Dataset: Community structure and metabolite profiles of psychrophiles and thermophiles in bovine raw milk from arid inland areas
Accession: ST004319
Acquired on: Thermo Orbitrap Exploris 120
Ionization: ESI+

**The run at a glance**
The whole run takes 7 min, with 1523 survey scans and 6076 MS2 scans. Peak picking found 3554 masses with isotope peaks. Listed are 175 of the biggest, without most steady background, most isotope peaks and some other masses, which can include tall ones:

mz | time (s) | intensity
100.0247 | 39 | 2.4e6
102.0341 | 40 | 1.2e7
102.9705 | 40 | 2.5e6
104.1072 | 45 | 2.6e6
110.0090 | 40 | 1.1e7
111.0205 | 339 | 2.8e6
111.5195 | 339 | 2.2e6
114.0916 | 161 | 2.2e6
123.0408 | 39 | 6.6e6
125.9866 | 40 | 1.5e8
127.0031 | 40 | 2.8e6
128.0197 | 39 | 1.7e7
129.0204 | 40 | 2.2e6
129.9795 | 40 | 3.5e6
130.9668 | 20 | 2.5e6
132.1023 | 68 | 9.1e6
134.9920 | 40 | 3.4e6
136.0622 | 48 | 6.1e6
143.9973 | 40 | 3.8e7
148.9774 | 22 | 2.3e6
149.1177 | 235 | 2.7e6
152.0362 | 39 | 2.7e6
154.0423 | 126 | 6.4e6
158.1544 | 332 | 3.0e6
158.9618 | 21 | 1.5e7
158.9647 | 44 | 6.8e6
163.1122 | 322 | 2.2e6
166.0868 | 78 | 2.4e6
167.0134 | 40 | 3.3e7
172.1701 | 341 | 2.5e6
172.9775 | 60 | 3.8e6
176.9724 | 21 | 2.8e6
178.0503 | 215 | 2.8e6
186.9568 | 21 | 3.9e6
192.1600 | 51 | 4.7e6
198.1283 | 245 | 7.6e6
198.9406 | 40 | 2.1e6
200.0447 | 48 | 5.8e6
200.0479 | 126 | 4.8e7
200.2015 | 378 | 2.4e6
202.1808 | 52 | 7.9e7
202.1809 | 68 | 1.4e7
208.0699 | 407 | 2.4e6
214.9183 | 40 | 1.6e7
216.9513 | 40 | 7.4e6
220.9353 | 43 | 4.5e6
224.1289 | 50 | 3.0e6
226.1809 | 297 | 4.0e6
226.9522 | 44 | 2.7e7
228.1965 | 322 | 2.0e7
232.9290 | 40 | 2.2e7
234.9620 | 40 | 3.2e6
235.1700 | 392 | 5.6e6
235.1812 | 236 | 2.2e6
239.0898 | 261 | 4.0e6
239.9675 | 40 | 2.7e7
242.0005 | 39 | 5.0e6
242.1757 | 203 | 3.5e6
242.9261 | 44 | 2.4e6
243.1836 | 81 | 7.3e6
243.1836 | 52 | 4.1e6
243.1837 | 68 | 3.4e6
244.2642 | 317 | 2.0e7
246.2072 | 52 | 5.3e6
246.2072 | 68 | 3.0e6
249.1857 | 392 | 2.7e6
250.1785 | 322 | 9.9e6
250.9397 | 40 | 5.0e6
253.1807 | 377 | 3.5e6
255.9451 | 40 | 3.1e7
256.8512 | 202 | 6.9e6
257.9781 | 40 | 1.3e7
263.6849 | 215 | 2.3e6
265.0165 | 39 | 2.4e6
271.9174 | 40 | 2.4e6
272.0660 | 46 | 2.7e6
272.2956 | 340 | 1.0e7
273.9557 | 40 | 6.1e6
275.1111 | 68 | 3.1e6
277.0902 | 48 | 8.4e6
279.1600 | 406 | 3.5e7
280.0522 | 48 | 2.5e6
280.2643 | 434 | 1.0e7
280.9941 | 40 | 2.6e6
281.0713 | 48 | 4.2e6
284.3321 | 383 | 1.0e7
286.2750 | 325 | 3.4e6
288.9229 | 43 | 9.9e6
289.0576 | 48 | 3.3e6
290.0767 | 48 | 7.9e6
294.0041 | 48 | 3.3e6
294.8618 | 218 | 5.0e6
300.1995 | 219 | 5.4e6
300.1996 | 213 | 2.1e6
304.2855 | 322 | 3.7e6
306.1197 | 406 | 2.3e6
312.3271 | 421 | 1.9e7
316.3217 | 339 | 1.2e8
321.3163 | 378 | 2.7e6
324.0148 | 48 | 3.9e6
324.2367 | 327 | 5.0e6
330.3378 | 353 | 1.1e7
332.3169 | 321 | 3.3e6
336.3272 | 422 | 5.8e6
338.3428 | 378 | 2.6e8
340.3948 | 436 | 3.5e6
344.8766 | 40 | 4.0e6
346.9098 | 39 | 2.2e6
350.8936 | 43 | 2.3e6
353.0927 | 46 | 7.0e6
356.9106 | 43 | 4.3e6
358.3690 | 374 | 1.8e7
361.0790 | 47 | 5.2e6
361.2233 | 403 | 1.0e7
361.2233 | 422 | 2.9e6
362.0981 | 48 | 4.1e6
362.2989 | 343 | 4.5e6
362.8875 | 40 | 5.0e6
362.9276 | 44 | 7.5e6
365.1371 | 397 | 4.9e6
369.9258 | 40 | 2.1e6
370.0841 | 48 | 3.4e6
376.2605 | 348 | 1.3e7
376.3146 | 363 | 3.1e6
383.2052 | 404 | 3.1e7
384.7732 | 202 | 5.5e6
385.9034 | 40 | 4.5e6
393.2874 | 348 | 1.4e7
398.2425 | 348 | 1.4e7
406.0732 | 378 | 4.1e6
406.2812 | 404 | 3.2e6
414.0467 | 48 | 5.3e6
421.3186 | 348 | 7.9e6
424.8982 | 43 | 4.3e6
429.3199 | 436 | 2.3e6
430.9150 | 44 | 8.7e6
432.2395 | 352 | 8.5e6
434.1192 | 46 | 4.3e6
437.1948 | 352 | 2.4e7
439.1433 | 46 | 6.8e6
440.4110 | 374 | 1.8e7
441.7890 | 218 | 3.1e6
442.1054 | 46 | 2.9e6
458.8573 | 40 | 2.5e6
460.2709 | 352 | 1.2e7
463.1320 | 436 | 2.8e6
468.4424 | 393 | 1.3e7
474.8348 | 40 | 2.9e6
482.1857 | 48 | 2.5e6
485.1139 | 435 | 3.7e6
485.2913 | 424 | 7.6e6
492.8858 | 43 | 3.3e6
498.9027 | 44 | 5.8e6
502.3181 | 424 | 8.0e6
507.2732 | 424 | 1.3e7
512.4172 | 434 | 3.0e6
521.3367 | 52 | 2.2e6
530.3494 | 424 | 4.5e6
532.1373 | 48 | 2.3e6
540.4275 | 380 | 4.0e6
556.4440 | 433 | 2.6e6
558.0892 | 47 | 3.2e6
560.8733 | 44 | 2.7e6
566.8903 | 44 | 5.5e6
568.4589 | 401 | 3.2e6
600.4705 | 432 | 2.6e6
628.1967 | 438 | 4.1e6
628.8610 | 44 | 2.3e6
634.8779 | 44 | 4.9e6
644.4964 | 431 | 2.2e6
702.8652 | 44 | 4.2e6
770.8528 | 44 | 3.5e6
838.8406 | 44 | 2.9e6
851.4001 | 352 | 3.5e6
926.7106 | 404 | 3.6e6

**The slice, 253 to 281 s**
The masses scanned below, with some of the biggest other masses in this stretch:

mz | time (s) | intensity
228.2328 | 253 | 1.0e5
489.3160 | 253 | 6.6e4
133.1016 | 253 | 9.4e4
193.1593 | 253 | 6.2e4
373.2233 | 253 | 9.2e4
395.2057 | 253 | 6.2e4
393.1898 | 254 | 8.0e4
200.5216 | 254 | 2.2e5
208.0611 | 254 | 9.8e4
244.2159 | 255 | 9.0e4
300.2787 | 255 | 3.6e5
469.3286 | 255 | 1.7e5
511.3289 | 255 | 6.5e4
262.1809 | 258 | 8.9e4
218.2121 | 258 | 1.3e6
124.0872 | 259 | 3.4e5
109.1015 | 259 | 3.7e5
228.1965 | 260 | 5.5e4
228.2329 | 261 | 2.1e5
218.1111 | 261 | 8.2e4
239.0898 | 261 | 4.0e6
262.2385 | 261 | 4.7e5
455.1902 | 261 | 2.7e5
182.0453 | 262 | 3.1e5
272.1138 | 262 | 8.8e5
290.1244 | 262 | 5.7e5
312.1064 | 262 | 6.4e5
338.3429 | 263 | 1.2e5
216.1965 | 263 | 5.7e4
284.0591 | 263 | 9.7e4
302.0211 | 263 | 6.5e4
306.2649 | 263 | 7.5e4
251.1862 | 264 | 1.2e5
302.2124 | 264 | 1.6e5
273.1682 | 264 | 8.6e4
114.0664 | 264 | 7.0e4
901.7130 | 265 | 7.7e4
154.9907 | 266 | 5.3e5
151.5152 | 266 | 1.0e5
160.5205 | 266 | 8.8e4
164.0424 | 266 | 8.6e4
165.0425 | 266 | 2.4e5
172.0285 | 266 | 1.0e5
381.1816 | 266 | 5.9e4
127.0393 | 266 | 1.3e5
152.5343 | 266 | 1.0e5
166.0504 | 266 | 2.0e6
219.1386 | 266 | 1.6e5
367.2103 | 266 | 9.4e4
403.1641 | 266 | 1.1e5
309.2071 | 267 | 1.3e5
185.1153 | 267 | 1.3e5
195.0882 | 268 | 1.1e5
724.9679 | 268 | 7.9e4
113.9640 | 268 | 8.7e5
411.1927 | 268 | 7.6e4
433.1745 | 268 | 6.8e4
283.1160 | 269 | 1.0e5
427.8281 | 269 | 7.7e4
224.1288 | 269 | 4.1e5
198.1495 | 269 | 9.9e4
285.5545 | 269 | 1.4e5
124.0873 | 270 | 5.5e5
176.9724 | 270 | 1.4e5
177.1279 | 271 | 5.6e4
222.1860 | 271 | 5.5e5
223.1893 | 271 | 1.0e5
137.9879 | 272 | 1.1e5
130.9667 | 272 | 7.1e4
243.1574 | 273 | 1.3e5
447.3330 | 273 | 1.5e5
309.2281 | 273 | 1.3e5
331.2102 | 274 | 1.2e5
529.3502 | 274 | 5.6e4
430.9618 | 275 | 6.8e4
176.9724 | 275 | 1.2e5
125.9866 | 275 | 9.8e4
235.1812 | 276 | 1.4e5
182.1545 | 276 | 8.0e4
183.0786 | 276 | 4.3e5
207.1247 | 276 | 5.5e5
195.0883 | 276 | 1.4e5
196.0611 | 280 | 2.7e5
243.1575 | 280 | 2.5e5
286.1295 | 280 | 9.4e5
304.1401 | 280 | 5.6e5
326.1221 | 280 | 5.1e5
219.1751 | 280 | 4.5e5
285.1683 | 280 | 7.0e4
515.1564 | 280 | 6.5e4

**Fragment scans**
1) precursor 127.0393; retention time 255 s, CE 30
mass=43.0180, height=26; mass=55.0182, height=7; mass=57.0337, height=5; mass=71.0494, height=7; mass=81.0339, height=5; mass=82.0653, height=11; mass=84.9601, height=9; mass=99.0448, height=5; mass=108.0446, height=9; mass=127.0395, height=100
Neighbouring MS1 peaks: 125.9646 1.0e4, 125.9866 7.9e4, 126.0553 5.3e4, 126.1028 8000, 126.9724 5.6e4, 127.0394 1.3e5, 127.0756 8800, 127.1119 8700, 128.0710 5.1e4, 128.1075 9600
The ion is C6H7O3+. Confidence 0.97.
Peaks:
- 43.0180 C2H3O+
- 55.0182 C3H3O+
- 57.0337 C3H5O+
- 71.0494 C4H7O+
- 81.0339 C5H5O+
- 99.0448 C5H7O2+
- 127.0395 C6H7O3+ (precursor)

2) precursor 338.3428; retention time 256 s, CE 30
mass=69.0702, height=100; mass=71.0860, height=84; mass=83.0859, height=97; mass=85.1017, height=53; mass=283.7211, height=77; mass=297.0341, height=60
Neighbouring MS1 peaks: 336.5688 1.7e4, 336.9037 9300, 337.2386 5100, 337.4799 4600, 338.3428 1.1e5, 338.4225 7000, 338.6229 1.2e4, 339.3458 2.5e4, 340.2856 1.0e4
The ion is C22H44NO+. Confidence 0.98.
Peaks:
- 69.0702 C5H9+
- 71.0860 C5H11+
- 83.0859 C6H11+
- 85.1017 C6H13+

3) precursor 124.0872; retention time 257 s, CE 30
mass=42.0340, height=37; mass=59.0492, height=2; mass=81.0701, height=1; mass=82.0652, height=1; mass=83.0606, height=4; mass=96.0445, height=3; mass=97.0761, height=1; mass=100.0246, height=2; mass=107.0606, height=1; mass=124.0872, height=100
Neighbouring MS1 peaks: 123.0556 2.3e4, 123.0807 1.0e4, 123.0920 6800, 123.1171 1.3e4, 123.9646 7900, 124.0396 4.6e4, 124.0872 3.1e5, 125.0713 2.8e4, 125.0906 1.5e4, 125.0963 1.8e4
Likely formula C6H9N3 ([M+H]+, ion C6H10N3+). Confidence 0.91.
Candidates for C6H9N3 [M+H]+, with the chance of each:
- 43% 2,4,6-trimethyl-1,3,5-triazine, Cc1nc(C)nc(C)n1
- 10% 3,3'-Iminobispropanenitrile, N#CCCNCCC#N
- 3% 2,5-dimethylpyrimidin-4-amine, Cc1ncc(C)c(N)n1
- 44% not listed
Peaks:
- 42.0340 C2H4N+
- 83.0606 C4H7N2+
- 124.0872 C6H10N3+ (precursor)

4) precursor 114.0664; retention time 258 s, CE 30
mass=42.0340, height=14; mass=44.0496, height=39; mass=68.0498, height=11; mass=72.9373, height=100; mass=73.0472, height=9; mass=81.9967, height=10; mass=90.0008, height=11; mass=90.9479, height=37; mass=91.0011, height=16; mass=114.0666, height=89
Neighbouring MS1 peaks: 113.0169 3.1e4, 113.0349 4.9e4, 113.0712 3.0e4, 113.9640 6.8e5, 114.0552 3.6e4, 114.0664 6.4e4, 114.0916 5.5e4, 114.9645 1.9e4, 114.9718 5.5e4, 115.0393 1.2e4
Best ion formula, uncertain: C4H8N3O+. The call may need more than this one scan. The spectrum may be mixed.

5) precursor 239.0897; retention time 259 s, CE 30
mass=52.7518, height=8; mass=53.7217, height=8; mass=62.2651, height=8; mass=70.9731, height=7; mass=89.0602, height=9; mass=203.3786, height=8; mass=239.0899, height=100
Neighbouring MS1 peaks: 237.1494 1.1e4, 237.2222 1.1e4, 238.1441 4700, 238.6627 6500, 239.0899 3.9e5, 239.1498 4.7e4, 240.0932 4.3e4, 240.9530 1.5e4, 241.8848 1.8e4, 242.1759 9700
The ion is C10H16NaO5+. Another ion of the same compound would help confirm this.

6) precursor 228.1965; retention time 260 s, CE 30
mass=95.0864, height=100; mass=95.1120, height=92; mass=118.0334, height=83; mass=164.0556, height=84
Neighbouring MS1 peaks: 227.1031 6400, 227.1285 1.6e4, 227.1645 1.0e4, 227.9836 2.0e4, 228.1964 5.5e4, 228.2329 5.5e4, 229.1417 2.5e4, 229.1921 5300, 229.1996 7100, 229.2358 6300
The ion is C13H26NO2+. The spectrum may be mixed.

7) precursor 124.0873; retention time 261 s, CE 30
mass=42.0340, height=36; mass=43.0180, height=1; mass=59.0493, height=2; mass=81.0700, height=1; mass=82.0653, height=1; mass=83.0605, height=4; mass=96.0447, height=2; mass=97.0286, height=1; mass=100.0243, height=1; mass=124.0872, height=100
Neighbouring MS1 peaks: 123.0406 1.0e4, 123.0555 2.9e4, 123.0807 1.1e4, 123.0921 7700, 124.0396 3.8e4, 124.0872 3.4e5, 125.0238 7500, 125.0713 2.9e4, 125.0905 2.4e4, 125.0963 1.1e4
Likely formula C6H9N3 ([M+H]+, ion C6H10N3+). Confidence 0.91.
Candidates for C6H9N3 [M+H]+, with the chance of each:
- 43% 2,4,6-trimethyl-1,3,5-triazine, Cc1nc(C)nc(C)n1
- 10% 3,3'-Iminobispropanenitrile, N#CCCNCCC#N
- 3% 2,5-dimethylpyrimidin-4-amine, Cc1ncc(C)c(N)n1
- 44% not listed
Peaks:
- 42.0340 C2H4N+
- 83.0605 C4H7N2+
- 124.0872 C6H10N3+ (precursor)

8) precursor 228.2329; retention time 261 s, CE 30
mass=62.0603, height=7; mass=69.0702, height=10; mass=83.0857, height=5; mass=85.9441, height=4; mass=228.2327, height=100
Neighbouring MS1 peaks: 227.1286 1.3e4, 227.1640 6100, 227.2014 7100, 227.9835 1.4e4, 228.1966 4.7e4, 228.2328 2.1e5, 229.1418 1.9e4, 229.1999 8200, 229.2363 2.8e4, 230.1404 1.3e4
The ion is C14H30NO+. Confidence 0.98.
Peaks:
- 62.0603 C2H8NO+
- 69.0702 C5H9+
- 83.0857 C6H11+
- 228.2327 C14H30NO+ (precursor)

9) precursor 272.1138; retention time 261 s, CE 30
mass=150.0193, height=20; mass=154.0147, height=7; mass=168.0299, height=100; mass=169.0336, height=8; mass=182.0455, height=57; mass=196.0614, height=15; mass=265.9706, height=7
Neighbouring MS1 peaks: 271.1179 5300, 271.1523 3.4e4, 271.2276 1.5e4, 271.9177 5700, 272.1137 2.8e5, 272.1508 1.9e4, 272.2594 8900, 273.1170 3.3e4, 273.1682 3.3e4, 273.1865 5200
Likely formula C12H17NO6 ([M+H]+, ion C12H18NO6+). Confidence 0.90.
Peaks:
- 154.0147 C6H4NO4+
- 168.0299 C7H6NO4+
- 182.0455 C8H8NO4+
- 196.0614 C9H10NO4+

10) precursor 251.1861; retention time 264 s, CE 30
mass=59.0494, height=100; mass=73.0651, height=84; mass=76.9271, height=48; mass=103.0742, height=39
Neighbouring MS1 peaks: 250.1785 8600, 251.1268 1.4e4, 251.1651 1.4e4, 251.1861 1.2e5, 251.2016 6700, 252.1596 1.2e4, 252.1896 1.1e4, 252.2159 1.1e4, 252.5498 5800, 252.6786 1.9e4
The ion is C12H27O5+. Confidence 0.97.
Candidates for C12H26O5 [M+H]+, with the chance of each:
- 15% Tetrapropylene glycol, CC(O)COC(C)COC(C)COC(C)CO
- 6% CC(O)COC(C)COCC(C)OCC(C)O
- 4% 2-(2-ethoxyethoxy)-1-[2-(2-methoxyethoxy)ethoxy]propane, CCOCCOC(C)COCCOCCOC
- 75% not listed
Peaks:
- 59.0494 C3H7O+
- 73.0651 C4H9O+

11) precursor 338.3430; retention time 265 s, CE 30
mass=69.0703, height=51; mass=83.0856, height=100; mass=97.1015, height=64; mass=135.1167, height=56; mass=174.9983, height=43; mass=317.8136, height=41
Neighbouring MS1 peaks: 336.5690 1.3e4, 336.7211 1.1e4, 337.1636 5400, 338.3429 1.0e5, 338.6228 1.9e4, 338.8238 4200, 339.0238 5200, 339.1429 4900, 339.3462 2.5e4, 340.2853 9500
Best ion formula, uncertain: C22H44NO+. Confidence 0.89.
Candidates for C22H43NO [M+H]+, with the chance of each:
- 11% 4-[(Z)-octadec-9-enyl]morpholine, CCCCCCCCC=CCCCCCCCCN1CCOCC1
- 89% not listed
Peaks:
- 69.0703 C5H9+
- 83.0856 C6H11+
- 97.1015 C7H13+
- 135.1167 C10H15+

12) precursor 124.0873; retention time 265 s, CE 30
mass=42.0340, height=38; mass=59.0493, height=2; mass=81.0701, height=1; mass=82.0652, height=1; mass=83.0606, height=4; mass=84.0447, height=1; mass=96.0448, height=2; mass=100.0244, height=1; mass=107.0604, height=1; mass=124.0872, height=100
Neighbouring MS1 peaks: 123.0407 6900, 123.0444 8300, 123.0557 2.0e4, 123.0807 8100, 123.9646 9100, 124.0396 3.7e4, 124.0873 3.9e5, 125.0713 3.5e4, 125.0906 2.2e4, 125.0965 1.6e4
The ion is C6H10N3+. Confidence 0.98.
Peaks:
- 42.0340 C2H4N+
- 83.0606 C4H7N2+
- 124.0872 C6H10N3+ (precursor)

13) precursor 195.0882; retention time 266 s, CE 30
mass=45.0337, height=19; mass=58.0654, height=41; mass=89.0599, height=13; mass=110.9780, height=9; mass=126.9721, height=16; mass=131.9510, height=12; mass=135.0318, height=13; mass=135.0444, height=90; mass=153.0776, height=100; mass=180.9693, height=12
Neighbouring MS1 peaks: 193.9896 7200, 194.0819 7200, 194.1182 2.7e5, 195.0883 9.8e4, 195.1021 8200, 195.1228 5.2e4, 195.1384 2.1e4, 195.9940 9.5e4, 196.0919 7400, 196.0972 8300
The ion is C8H11N4O2+. Confidence 0.93.
Peaks:
- 45.0337 C2H5O+
- 58.0654 C3H8N+
- 135.0318 C7H5NO2+•
- 153.0776 C6H9N4O+

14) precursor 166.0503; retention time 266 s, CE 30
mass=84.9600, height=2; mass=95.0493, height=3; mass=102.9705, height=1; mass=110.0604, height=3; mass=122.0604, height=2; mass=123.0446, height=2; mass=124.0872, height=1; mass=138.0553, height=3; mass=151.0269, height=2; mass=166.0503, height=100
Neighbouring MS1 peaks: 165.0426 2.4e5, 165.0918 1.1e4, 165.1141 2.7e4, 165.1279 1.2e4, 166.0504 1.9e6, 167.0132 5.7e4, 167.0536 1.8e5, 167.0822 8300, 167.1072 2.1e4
Tentative: Coixol (C8H7NO3, [M+H]+), c1(OC)ccc2[nH]c(=O)oc2c1, or a close isomer.
Peaks:
- 95.0493 C6H7O+
- 110.0604 C6H8NO+
- 122.0604 C7H8NO+
- 123.0446 C7H7O2+
- 138.0553 C7H8NO2+
- 151.0269 C7H5NO3+•
- 166.0503 C8H8NO3+ (precursor)

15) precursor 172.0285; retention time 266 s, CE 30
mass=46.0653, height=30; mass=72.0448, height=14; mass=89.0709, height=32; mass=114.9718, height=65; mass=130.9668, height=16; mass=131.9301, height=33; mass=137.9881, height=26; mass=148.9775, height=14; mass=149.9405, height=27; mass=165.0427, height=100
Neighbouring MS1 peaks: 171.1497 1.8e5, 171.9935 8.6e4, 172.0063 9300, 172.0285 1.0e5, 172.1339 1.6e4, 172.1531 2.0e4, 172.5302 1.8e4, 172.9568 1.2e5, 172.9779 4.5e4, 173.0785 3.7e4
By mass alone: 46.0653 C2H8N+. The spectrum may be mixed.

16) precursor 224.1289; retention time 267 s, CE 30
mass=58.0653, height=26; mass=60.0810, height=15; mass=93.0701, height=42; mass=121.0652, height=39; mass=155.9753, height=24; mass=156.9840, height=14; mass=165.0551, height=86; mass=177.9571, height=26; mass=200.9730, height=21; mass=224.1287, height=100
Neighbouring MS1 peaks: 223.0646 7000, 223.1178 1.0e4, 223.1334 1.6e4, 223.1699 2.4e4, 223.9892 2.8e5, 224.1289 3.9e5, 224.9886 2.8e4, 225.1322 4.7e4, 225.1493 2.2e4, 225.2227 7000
The ion is C12H18NO3+. Confidence 1.00.
Peaks:
- 58.0653 C3H8N+
- 60.0810 C3H10N+
- 93.0701 C7H9+
- 121.0652 C8H9O+
- 165.0551 C9H9O3+
- 224.1287 C12H18NO3+ (precursor)

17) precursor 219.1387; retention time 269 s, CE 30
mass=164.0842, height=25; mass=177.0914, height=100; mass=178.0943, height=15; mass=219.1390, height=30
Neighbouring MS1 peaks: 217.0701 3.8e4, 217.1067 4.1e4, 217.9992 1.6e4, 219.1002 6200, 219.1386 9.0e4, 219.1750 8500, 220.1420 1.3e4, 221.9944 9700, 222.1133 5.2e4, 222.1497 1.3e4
The ion is C14H19O2+. Confidence 0.99.
Candidates for C14H18O2 [M+H]+, with the chance of each:
- 24% 2,2,7,7-tetramethyl-3,6-dihydrofuro[3,2-g][1]benzofuran, CC1(C)Cc2ccc3c(c2O1)OC(C)(C)C3
- 17% 2,2-dimethyl-7-(2-methylprop-2-enoxy)-3H-1-benzofuran, C=C(C)COc1cccc2c1OC(C)(C)C2
- 59% not listed
Peaks:
- 164.0842 C10H12O2+•
- 177.0914 C11H13O2+
- 219.1390 C14H19O2+ (precursor)

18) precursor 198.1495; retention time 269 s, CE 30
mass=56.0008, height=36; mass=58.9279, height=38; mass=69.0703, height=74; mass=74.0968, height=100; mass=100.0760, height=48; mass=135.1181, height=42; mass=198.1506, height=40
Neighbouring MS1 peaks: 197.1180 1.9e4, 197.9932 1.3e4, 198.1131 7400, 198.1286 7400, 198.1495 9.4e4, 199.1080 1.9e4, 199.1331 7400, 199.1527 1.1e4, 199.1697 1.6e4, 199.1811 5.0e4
Likely formula C11H19NO2 ([M+H]+, ion C11H20NO2+). Confidence 0.73.
Peaks:
- 69.0703 C5H9+
- 74.0968 C4H12N+
- 100.0760 C5H10NO+
- 135.1181 C10H15+
- 198.1506 C11H20NO2+ (precursor)

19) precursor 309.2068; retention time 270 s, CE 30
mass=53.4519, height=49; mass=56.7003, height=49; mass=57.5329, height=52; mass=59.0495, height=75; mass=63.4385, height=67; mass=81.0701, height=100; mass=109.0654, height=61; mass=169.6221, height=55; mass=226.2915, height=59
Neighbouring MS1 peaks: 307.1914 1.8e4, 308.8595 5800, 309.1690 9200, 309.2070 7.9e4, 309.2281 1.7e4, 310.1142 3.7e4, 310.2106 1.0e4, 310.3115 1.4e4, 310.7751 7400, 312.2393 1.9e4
Best ion formula, uncertain: C18H29O4+. Much of the strong signal is not assigned to this ion.

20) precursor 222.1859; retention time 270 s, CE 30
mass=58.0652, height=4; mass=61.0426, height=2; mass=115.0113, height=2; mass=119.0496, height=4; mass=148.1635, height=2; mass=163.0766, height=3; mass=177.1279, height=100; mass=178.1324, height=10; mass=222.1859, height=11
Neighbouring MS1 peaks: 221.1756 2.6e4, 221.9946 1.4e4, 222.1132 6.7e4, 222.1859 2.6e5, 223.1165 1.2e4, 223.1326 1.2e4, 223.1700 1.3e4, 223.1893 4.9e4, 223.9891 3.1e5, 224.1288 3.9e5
The ion is C14H24NO+. Confidence 1.00.
Peaks:
- 119.0496 C8H7O+
- 177.1279 C12H17O+
- 222.1859 C14H24NO+ (precursor)

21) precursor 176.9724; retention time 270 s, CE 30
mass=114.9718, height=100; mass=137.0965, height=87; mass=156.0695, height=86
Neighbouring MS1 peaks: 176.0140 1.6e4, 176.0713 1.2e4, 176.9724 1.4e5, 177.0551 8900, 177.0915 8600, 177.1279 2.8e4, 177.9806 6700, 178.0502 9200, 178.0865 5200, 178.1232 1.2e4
Reads as inorganic or metal-containing ion. This scan alone may not settle the call. Confidence 0.78.

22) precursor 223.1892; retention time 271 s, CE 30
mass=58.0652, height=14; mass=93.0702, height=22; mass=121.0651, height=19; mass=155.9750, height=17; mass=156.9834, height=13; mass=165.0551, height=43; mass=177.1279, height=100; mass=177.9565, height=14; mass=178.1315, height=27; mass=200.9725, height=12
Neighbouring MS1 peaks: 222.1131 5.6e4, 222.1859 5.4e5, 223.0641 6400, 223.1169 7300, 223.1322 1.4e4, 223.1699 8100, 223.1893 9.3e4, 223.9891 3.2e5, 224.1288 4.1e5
The ion is C14H24NO+. What was isolated is the M+1 isotope of that ion. Confidence 0.91. The spectrum may be mixed.

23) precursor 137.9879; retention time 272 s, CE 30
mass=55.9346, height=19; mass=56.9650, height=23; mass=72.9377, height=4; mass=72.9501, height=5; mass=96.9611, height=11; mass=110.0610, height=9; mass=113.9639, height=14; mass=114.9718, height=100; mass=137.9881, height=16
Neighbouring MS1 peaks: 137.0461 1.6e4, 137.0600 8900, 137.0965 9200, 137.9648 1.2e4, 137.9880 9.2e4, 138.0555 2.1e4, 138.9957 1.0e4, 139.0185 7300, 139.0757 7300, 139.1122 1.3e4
Reads as inorganic or metal-containing ion. Confidence 0.80.

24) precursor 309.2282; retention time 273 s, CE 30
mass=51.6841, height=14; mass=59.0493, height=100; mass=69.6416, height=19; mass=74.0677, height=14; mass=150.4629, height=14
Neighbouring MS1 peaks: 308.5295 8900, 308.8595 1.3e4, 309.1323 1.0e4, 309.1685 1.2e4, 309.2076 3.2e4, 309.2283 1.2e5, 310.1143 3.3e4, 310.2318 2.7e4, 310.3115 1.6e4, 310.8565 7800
[M+H]+ of C15H32O6; best candidate, uncertain: PPG (5), CC(O)COC(C)COC(C)COC(C)COC(C)CO. Confidence 0.63. Class: Organooxygen compounds. This scan alone may not settle the call.
Candidates for C15H32O6 [M+H]+, with the chance of each:
- 63% PPG (5), CC(O)COC(C)COC(C)COC(C)COC(C)CO
- 5% CC(O)COC(C)COCC(C)OCC(C)OCC(C)O
- 32% not listed
Peaks:
- 59.0493 C3H7O+

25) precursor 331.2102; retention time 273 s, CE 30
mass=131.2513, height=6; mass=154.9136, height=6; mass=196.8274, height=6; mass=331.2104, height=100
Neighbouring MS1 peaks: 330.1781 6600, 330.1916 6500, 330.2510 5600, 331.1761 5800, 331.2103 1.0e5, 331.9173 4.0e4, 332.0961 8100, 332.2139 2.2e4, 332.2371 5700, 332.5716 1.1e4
Comes out with scan 24, and together they fit one molecule, C15H32O6, as [M+H]+ there and [M+Na]+ here. That would make the ion C15H32NaO6+.

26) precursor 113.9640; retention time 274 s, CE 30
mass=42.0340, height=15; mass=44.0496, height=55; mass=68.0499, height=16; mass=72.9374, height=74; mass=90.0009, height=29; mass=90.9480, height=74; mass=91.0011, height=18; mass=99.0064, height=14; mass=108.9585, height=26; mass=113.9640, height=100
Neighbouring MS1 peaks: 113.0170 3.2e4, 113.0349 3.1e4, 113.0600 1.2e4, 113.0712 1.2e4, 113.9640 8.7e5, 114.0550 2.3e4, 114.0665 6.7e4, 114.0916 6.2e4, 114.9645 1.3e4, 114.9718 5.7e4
Reads as iron adduct ion (FeC2H4NO+). Confidence 0.97.

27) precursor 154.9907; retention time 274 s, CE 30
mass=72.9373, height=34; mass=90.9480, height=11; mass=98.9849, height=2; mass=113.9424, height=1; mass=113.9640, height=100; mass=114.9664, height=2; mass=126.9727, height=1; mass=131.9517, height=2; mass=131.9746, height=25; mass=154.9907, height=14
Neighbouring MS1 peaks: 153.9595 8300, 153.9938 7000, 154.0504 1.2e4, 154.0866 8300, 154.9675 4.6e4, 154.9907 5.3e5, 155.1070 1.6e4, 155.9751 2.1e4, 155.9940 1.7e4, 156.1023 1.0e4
Reads as inorganic or metal-containing ion. Confidence 0.80.

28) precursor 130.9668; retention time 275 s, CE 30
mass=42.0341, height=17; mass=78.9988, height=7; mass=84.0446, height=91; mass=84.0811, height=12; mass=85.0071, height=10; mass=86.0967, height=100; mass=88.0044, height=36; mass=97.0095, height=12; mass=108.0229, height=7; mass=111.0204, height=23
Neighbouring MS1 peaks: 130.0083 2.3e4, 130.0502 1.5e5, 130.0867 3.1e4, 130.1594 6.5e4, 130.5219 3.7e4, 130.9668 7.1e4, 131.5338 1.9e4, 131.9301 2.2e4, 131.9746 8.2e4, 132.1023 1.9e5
Unassigned. The spectrum may be mixed.

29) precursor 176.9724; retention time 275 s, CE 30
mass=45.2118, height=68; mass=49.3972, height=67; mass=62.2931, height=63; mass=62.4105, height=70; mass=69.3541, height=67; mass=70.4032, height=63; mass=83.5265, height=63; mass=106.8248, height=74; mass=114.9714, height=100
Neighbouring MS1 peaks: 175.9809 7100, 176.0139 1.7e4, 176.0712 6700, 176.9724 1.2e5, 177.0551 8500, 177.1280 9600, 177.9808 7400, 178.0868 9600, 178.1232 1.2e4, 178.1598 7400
Reads as inorganic or metal-containing ion. This scan alone may not settle the call. Confidence 0.78.

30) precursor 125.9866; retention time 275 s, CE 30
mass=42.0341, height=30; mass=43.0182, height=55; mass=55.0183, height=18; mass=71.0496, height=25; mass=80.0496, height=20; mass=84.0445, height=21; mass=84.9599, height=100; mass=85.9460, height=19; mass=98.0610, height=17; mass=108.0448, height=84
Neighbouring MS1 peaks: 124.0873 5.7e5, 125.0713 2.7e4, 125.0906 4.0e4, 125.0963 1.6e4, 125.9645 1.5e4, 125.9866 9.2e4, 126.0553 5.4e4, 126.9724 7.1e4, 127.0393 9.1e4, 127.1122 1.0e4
Reads as inorganic or metal-containing ion. Confidence 0.80.

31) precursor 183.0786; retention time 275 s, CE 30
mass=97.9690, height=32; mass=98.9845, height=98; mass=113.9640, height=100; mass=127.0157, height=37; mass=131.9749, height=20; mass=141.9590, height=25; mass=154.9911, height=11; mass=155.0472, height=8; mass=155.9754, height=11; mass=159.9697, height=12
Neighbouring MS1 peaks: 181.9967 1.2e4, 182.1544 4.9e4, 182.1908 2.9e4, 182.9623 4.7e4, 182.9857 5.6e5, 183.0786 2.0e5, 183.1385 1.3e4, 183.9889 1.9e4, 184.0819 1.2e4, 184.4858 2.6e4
Best ion formula, uncertain: C6H16O4P+. This scan alone may not settle the call. Much of the strong signal is not assigned to this ion. The spectrum may be mixed.

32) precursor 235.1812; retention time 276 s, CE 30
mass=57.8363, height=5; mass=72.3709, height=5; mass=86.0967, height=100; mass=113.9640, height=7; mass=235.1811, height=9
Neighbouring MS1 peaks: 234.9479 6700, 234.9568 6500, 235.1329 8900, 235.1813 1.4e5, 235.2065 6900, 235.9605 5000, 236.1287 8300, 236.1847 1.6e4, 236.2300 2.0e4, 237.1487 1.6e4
Likely formula C14H22N2O ([M+H]+, ion C14H23N2O+). This scan alone may not settle the call. Confidence 0.79.
Peaks:
- 86.0967 C5H12N+
- 235.1811 C14H23N2O+ (precursor)

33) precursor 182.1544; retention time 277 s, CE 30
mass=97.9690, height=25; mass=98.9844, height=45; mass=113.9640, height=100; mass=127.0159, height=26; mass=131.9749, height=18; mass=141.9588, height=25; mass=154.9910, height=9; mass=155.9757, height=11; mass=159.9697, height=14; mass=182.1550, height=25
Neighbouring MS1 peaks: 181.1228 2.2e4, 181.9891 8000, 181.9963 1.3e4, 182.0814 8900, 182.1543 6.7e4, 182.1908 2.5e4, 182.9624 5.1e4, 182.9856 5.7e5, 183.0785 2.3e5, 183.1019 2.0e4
Best ion formula, uncertain: C11H20NO+. Another ion of the same compound would help confirm this. Much of the strong signal is not assigned to this ion.

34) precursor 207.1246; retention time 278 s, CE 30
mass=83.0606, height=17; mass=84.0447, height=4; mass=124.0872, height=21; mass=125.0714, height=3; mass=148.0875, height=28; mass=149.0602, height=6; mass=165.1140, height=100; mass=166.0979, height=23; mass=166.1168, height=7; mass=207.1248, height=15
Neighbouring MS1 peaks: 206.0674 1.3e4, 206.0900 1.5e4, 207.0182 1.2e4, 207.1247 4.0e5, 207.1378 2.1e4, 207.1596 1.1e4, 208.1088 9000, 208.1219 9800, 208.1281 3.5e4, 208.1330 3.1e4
Likely formula C10H14N4O ([M+H]+, ion C10H15N4O+). Confidence 0.80.
Peaks:
- 83.0606 C4H7N2+
- 84.0447 C4H6NO+
- 124.0872 C6H10N3+
- 148.0875 C8H10N3+
- 165.1140 C8H13N4+
- 166.0979 C8H12N3O+
- 207.1248 C10H15N4O+ (precursor)

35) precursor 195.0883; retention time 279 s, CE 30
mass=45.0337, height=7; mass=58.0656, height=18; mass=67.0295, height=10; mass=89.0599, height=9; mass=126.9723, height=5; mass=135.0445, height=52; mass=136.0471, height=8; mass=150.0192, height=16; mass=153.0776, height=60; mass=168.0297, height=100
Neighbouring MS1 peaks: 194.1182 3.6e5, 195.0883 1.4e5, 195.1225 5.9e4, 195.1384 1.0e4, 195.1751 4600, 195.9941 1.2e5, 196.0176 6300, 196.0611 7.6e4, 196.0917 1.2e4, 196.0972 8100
Best ion formula, uncertain: C8H11N4O2+.

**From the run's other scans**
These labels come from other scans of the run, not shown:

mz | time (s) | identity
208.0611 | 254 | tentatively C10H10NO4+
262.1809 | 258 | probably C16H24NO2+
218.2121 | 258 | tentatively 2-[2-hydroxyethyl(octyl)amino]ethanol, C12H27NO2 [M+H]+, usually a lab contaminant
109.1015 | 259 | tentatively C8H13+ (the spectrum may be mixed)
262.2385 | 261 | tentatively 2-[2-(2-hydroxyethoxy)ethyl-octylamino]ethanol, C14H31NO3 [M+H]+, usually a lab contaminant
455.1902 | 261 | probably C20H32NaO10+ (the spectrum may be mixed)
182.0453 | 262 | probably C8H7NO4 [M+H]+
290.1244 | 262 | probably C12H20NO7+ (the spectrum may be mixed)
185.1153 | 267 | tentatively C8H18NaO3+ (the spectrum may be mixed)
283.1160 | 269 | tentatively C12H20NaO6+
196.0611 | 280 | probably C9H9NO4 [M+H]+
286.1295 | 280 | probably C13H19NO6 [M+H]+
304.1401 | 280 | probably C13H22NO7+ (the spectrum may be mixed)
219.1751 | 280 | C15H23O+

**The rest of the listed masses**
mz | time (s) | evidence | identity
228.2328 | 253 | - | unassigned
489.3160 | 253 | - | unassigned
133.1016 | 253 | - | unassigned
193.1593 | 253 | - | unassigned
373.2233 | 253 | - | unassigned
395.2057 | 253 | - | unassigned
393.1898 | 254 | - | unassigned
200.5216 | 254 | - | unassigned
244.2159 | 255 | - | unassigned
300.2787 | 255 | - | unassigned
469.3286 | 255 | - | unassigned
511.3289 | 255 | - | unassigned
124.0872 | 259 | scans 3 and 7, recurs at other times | probably C6H9N3 [M+H]+ (perhaps background, or a peak's tail)
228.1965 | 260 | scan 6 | probably C13H26NO2+ (the spectrum may be mixed)
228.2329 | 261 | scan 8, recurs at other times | C14H30NO+ (perhaps background, or a peak's tail)
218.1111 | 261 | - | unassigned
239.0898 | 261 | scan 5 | probably C10H16NaO5+
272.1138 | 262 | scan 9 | probably C12H17NO6 [M+H]+
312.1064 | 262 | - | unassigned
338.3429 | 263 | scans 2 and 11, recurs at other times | C22H44NO+ (perhaps background, or a peak's tail)
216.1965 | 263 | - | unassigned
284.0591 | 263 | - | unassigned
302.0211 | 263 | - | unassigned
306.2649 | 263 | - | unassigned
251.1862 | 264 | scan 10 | C12H27O5+
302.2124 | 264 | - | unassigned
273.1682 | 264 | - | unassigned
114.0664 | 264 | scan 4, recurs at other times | tentatively C4H8N3O+ (the spectrum may be mixed) (perhaps background, or a peak's tail)
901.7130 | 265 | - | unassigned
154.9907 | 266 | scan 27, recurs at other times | probably an inorganic or metal-containing ion (perhaps background, or a peak's tail)
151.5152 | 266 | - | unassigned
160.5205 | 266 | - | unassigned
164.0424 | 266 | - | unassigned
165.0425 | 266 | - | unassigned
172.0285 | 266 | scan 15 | unassigned
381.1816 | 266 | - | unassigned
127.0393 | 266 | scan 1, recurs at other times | C6H7O3+ (perhaps background, or a peak's tail)
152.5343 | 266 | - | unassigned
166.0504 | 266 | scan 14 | tentatively Coixol or an isomer, C8H7NO3 [M+H]+
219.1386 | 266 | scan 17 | C14H19O2+
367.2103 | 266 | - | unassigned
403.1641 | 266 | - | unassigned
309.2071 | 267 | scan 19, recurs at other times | tentatively C18H29O4+ (the spectrum may be mixed) (perhaps background, or a peak's tail)
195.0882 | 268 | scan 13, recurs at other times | C8H11N4O2+ (perhaps background, or a peak's tail)
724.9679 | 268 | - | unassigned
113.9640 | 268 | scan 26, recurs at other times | probably an iron adduct ion (perhaps background, or a peak's tail)
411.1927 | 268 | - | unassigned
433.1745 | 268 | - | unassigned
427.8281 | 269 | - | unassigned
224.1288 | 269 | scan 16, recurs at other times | C12H18NO3+ (perhaps background, or a peak's tail)
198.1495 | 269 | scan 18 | probably C11H19NO2 [M+H]+
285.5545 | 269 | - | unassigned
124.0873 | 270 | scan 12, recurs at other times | C6H10N3+ (perhaps background, or a peak's tail)
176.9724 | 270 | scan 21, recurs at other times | probably an inorganic or metal-containing ion (perhaps background, or a peak's tail)
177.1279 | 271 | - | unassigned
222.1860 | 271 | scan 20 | C14H24NO+
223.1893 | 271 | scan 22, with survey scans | probably an isotope peak of 222.1860
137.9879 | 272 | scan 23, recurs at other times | probably an inorganic or metal-containing ion (perhaps background, or a peak's tail)
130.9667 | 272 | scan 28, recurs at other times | unassigned (perhaps background, or a peak's tail)
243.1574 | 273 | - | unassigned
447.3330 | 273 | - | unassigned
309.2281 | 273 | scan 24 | tentatively PPG (5), C15H32O6 [M+H]+, usually a lab contaminant
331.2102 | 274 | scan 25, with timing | probably [M+Na]+ of the molecule that gives 309.2281 (tentatively PPG (5)), usually a lab contaminant
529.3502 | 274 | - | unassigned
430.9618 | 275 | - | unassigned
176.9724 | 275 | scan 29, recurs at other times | probably an inorganic or metal-containing ion (perhaps background, or a peak's tail)
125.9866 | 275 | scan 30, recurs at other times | probably an inorganic or metal-containing ion (perhaps background, or a peak's tail)
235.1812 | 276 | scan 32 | probably C14H22N2O [M+H]+
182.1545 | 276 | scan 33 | tentatively C11H20NO+ (the spectrum may be mixed)
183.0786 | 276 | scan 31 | tentatively C6H16O4P+ (the spectrum may be mixed)
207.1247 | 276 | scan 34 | probably C10H14N4O [M+H]+
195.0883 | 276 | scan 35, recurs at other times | tentatively C8H11N4O2+ (perhaps background, or a peak's tail)
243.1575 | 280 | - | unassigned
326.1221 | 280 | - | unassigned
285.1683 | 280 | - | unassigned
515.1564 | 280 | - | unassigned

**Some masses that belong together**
- At 273 s, 2 masses probably come from one molecule, tentatively PPG (5) (C15H32O6), usually a lab contaminant: 309.2281 [M+H]+ and 331.2102 [M+Na]+.